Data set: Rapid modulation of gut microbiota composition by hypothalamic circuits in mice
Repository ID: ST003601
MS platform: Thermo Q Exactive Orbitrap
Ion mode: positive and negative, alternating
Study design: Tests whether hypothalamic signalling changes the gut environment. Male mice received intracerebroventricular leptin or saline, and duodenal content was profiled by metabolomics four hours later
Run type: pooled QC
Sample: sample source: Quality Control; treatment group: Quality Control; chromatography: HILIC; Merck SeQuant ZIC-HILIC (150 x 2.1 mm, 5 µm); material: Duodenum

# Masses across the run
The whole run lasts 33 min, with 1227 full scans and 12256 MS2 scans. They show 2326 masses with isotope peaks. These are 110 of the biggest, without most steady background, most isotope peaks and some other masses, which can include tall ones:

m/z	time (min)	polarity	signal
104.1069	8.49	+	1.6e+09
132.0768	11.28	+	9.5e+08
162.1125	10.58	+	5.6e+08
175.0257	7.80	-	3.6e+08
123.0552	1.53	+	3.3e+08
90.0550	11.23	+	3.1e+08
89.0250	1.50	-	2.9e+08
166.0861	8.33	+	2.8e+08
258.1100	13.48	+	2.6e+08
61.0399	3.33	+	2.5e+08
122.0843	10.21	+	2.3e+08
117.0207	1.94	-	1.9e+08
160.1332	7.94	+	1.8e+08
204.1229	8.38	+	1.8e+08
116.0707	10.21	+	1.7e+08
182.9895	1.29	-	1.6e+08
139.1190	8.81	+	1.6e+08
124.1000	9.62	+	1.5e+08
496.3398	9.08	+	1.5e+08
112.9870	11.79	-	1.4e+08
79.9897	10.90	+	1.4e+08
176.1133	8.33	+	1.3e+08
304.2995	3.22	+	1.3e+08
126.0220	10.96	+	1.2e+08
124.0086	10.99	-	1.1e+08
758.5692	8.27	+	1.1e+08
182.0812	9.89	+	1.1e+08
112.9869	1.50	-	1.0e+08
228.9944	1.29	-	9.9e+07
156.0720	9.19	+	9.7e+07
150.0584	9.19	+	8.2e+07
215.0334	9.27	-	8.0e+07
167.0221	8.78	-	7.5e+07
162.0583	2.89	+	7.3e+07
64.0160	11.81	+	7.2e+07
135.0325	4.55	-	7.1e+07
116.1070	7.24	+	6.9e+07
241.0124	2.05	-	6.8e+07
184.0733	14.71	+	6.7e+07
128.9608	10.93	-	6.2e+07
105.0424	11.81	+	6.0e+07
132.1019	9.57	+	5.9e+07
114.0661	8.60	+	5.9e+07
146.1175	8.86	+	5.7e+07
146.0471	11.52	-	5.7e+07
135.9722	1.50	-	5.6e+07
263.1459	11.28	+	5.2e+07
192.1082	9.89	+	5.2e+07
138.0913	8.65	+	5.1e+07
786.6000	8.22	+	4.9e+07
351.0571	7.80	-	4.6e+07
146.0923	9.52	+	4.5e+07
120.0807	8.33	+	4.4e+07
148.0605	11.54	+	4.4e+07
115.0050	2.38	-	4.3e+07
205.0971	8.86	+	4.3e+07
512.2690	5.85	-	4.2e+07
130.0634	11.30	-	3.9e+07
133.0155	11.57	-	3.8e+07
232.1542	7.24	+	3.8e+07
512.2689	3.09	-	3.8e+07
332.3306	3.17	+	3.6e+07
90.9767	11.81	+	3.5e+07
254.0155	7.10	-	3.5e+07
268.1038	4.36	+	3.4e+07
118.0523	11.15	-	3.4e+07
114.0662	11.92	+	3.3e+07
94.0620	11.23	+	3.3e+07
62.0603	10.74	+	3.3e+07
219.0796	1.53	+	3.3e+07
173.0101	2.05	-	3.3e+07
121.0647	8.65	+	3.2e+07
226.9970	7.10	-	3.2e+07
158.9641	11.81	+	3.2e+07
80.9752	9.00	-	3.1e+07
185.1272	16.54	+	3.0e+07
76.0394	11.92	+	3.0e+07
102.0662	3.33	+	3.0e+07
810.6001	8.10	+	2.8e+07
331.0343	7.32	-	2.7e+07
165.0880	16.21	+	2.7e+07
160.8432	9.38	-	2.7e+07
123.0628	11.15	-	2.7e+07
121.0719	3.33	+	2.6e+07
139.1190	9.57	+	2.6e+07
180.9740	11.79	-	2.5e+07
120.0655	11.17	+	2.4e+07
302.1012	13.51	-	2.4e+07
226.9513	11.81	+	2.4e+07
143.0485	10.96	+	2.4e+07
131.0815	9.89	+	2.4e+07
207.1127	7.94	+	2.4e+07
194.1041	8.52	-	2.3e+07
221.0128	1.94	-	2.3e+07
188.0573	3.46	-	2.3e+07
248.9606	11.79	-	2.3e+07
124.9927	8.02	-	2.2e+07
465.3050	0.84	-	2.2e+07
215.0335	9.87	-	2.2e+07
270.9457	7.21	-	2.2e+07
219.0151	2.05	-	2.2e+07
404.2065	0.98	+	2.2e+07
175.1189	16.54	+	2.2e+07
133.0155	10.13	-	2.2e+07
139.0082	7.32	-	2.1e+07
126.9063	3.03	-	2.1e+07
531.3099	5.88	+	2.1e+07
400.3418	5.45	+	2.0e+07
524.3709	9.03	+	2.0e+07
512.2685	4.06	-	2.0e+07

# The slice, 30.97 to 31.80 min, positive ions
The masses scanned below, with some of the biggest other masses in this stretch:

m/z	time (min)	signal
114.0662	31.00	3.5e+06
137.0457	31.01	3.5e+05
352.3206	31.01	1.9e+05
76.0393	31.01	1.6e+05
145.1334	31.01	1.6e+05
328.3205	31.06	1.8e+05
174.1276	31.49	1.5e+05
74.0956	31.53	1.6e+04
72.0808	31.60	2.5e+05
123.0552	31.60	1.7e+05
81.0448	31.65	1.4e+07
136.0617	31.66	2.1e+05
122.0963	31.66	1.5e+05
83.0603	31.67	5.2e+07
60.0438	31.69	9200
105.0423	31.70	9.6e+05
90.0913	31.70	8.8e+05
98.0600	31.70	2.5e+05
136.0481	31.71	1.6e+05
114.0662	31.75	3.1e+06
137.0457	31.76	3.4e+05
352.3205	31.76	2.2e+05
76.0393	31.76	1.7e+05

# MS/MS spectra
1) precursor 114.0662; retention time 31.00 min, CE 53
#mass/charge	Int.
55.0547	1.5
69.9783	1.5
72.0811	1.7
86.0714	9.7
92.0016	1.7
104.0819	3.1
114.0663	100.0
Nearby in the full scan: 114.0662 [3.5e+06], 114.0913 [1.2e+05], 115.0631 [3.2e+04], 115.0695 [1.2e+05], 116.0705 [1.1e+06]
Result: [M+H]+ of C4H7N3O; a weak lead is Creatinine, CN1CC(=O)NC1=N or something close to it. (p = 0.64).
Chance of each structure: Creatinine, CN1CC(=O)NC1=N as [M+H]+ 0.32 | Creatine, CN(CC(=O)O)C(=N)N as [M+H-H2O]+ 0.06 | something else 0.62
Peaks: 86.0714: C3H8N3+ (loss of CO) | 114.0663: precursor

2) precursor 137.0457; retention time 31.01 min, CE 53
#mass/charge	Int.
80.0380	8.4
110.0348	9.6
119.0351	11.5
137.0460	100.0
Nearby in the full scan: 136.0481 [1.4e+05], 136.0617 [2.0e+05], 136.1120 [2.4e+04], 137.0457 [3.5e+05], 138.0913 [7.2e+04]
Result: [M+H]+ of C5H4N4O; a weak lead is Allopurinol, Oc1ncnc2n[nH]cc12 or something close to it. (p = 0.52).
Chance of each structure for C5H4N4O [M+H]+: Allopurinol, Oc1ncnc2n[nH]cc12 0.48 | 9-hydroxypurine, On1cnc2cncnc21 0.05 | N'-[4-(oxomethylidene)pyrazol-3-yl]methanimidamide, NC=NC1=NN=CC1=C=O 0.04 | something else 0.43
Peaks: 110.0348: C4H4N3O+ (loss of HCN) | 119.0351: C5H3N4+ (loss of H2O) | 137.0460: precursor

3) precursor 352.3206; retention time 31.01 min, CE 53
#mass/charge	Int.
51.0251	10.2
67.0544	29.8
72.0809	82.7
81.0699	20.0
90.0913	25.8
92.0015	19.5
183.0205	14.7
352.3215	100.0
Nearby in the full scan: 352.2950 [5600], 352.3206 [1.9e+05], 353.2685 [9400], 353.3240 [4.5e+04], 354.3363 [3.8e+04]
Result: [M+H]+ of C22H41NO2; a weak lead is 2-(dimethylamino)ethyl (9Z,12Z)-octadeca-9,12-dienoate, CCCCCC=CCC=CCCCCCCCC(=O)OCCN(C)C or something close to it. (p = 0.52). Likely class: Fatty Acyls.
Peaks: 67.0544: C5H7+ | 72.0809: C4H10N+ | 81.0699: C6H9+ | 90.0913: C4H12NO+ | 352.3215: precursor

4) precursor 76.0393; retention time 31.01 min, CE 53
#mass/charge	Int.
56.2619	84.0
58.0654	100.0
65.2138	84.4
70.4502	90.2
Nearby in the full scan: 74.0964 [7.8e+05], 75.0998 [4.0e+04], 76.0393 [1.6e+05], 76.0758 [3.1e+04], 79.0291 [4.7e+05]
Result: Ion formula C2H6NO2+; adduct and structure open. A better scan would help confirm this. Some main peaks are unassigned, so the spectrum may be mixed.

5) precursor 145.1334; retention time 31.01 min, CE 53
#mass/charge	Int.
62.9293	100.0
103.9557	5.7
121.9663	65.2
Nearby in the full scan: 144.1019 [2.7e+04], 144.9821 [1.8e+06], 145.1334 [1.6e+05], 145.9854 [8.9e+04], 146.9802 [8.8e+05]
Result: Ion formula C7H17N2O+; adduct and structure open. Another ion of the same compound would help confirm this. Some main peaks are unassigned, so the spectrum may be mixed. The spectrum may be mixed.

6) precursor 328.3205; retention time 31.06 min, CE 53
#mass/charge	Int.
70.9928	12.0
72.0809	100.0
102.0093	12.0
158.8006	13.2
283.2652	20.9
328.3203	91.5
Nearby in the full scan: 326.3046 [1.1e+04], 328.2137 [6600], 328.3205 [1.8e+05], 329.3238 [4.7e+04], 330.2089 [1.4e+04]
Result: Ion formula probably C20H42NO2+. (p = 0.86).
Peaks: 72.0809: C4H10N+ | 328.3203: precursor

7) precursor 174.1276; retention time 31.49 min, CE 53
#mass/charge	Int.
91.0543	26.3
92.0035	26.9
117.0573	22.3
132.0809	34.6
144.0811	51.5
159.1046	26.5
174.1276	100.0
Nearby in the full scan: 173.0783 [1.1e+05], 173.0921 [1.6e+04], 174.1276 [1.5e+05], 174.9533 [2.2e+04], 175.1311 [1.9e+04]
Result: Ion formula C12H16N+; adduct and structure open. (p = 1.00).
Peaks: 91.0543: C7H7+ (loss of C5H9N) | 117.0573: C8H7N+• | 132.0809: C9H10N+ (loss of C3H6) | 144.0811: C10H10N+ (loss of C2H6) | 159.1046: C11H13N+• | 174.1276: precursor

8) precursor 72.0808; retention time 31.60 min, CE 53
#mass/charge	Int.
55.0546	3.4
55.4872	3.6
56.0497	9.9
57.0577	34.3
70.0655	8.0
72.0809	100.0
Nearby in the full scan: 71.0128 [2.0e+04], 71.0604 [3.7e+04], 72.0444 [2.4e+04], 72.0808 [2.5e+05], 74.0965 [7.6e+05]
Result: Ion formula C4H10N+; adduct and structure open. (p = 1.00).
Peaks: 55.0546: C4H7+ (loss of NH3) | 56.0497: C3H6N+ (loss of CH4) | 72.0809: precursor

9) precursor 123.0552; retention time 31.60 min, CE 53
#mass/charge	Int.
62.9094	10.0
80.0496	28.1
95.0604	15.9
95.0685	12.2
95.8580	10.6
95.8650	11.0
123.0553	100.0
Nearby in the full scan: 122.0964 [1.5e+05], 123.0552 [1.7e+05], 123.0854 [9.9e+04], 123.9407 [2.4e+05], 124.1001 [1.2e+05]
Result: Ion C6H7N2O+, likely [M+H]+ of C6H6N2O; structure open. (p = 0.86).
Chance of each structure for C6H6N2O [M+H]+: Isonicotinamide, NC(=O)c1ccncc1 0.47 | Nicotinamide, NC(=O)c1cccnc1 0.04 | something else 0.49
Peaks: 80.0496: C5H6N+ (loss of HNCO) | 95.0604: C5H7N2+ (loss of CO) | 123.0553: precursor

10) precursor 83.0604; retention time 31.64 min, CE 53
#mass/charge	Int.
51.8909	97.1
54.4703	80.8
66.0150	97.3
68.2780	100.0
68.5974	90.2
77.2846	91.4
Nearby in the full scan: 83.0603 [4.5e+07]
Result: Ion formula C4H7N2+; adduct and structure open. A better scan would help confirm this. Some main peaks are unassigned, so the spectrum may be mixed.

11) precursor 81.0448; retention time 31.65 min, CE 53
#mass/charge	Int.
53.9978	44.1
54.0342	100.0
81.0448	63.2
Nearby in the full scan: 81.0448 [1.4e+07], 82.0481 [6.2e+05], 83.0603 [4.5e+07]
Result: Ion C4H5N2+, likely [M+H]+ of C4H4N2; structure open. (p = 0.88).
Chance of each structure for C4H4N2 [M+H]+: Pyrimidine, c1cncnc1 0.29 | Pyridazine, c1ccnnc1 0.07 | Pyrazine, c1cnccn1 0.07 | something else 0.57
Peaks: 54.0342: C3H4N+ (loss of HCN) | 81.0448: precursor

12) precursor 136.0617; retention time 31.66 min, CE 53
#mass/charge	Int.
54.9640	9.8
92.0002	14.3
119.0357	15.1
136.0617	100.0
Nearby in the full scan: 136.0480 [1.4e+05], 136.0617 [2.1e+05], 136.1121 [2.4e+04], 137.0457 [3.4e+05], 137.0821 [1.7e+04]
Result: Ion formula C5H6N5+; adduct and structure open.

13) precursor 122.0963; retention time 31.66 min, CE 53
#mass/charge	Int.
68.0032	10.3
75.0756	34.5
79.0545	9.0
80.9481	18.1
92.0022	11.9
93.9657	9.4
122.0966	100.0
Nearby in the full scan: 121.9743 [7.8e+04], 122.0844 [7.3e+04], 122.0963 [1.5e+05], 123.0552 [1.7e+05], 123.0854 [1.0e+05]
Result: Ion formula probably C8H12N+. The spectrum may be mixed.

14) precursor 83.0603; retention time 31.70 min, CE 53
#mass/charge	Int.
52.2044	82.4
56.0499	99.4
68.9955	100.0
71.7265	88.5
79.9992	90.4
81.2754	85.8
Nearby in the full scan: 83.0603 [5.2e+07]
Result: Ion formula probably C4H7N2+. Some main peaks are unassigned, so the spectrum may be mixed.

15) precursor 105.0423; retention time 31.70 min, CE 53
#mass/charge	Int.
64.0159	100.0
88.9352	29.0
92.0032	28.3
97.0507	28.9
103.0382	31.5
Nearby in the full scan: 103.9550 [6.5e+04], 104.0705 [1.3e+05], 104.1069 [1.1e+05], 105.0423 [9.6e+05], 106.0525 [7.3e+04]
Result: Ion formula probably C4H6N2Na+. Some main peaks are unassigned, so the spectrum may be mixed.

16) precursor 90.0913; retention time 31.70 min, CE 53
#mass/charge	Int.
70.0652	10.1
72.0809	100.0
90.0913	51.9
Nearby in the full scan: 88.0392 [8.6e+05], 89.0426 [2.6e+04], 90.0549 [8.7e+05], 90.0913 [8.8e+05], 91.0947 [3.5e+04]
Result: Likely Dimethylethanolamine, CN(C)CCO (C4H11NO, [M+H]+). (p = 0.77) Likely class: Organonitrogen compounds. The spectrum may be mixed.
Chance of each structure for C4H11NO [M+H]+: Dimethylethanolamine, CN(C)CCO 0.77 | something else 0.23
Peaks: 72.0809: C4H10N+ (loss of H2O) | 90.0913: precursor

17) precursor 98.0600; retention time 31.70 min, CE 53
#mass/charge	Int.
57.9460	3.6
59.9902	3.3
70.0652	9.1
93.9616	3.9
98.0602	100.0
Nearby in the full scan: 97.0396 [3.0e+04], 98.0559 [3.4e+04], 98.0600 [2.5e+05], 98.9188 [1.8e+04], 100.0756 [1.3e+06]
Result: Ion formula C5H8NO+; adduct and structure open.

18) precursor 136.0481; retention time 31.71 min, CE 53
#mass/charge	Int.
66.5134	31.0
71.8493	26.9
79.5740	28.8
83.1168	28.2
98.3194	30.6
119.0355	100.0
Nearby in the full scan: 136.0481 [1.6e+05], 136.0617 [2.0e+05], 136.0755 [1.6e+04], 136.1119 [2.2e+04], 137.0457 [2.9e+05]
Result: Ion formula C4H7N3NaO+; adduct and structure open. Another ion of the same compound would help confirm this. The spectrum may be mixed.

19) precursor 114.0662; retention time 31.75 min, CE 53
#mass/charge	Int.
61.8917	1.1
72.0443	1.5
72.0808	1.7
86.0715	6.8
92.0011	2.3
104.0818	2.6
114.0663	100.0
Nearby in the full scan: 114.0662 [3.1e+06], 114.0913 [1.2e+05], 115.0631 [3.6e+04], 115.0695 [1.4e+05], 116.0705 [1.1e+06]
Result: [M+H]+ of C4H7N3O; best candidate, uncertain: Creatinine, CN1CC(=O)NC1=N. A better scan would help confirm this. (p = 0.61).
Chance of each structure: Creatinine, CN1CC(=O)NC1=N as [M+H]+ 0.61 | Creatine, CN(CC(=O)O)C(=N)N as [M+H-H2O]+ 0.06 | something else 0.33
Peaks: 72.0443: C3H6NO+ (loss of CH2N2) | 86.0715: C3H8N3+ (loss of CO) | 114.0663: precursor

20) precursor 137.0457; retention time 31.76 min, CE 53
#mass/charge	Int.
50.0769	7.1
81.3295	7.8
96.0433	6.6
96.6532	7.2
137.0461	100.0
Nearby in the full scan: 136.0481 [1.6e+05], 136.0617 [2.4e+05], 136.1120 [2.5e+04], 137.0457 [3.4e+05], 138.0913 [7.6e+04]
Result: Ion formula C5H5N4O+; adduct and structure open. A better scan would help confirm this.

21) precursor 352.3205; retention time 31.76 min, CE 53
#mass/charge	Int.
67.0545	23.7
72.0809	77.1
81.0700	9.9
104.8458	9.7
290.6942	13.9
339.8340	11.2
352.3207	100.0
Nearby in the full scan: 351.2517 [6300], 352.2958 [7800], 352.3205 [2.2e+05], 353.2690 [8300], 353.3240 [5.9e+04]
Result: Ion formula probably C22H42NO2+. (p = 0.65).
Chance of each structure for C22H41NO2 [M+H]+: 2-(dimethylamino)ethyl (9Z,12Z)-octadeca-9,12-dienoate, CCCCCC=CCC=CCCCCCCCC(=O)OCCN(C)C 0.07 | something else 0.93
Peaks: 67.0545: C5H7+ | 72.0809: C4H10N+ | 81.0700: C6H9+ | 352.3207: precursor

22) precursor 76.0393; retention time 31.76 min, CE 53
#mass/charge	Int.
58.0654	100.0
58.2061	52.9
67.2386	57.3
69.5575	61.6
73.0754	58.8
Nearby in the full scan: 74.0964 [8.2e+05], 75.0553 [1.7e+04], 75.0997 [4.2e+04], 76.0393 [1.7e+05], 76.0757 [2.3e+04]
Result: Ion formula probably C2H6NO2+. A better scan would help confirm this. Some main peaks are unassigned, so the spectrum may be mixed.

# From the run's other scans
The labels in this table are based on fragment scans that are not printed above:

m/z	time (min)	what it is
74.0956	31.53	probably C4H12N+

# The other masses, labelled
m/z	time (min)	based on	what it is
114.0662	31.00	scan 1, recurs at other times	tentatively Creatinine or an isomer, C4H7N3O [M+H]+ (perhaps background, or a peak's tail)
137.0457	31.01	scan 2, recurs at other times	tentatively Allopurinol or an isomer, C5H4N4O [M+H]+ (perhaps background, or a peak's tail)
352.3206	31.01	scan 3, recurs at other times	tentatively 2-(dimethylamino)ethyl (9Z,12Z)-octadeca-9,12-dienoate or an isomer, C22H41NO2 [M+H]+ (perhaps background, or a peak's tail)
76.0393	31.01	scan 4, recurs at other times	probably C2H6NO2+ (the spectrum may be mixed) (perhaps background, or a peak's tail)
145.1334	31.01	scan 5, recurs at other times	probably C7H17N2O+ (the spectrum may be mixed) (perhaps background, or a peak's tail)
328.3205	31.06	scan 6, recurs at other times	tentatively C20H42NO2+ (perhaps background, or a peak's tail)
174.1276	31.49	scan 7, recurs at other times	C12H16N+ (perhaps background, or a peak's tail)
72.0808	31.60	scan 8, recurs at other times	C4H10N+ (perhaps background, or a peak's tail)
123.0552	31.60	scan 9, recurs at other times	probably C6H6N2O [M+H]+ (perhaps background, or a peak's tail)
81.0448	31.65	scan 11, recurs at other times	probably C4H4N2 [M+H]+ (perhaps background, or a peak's tail)
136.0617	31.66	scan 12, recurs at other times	probably C5H6N5+ (perhaps background, or a peak's tail)
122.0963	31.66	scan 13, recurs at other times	tentatively C8H12N+ (the spectrum may be mixed) (perhaps background, or a peak's tail)
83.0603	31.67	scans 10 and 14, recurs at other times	probably C4H7N2+ (the spectrum may be mixed) (perhaps background, or a peak's tail)
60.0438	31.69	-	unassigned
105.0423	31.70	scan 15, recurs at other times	tentatively C4H6N2Na+ (the spectrum may be mixed) (perhaps background, or a peak's tail)
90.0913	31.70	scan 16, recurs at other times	likely Dimethylethanolamine, C4H11NO [M+H]+ (the spectrum may be mixed) (perhaps background, or a peak's tail)
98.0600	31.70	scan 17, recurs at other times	probably C5H8NO+ (perhaps background, or a peak's tail)
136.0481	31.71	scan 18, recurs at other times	probably C4H7N3NaO+ (the spectrum may be mixed) (perhaps background, or a peak's tail)
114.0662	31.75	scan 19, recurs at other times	tentatively Creatinine, C4H7N3O [M+H]+ (perhaps background, or a peak's tail)
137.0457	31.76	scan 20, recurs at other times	probably C5H5N4O+ (perhaps background, or a peak's tail)
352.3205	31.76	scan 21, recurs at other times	tentatively C22H42NO2+ (perhaps background, or a peak's tail)
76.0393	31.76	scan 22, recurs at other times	tentatively C2H6NO2+ (the spectrum may be mixed) (perhaps background, or a peak's tail)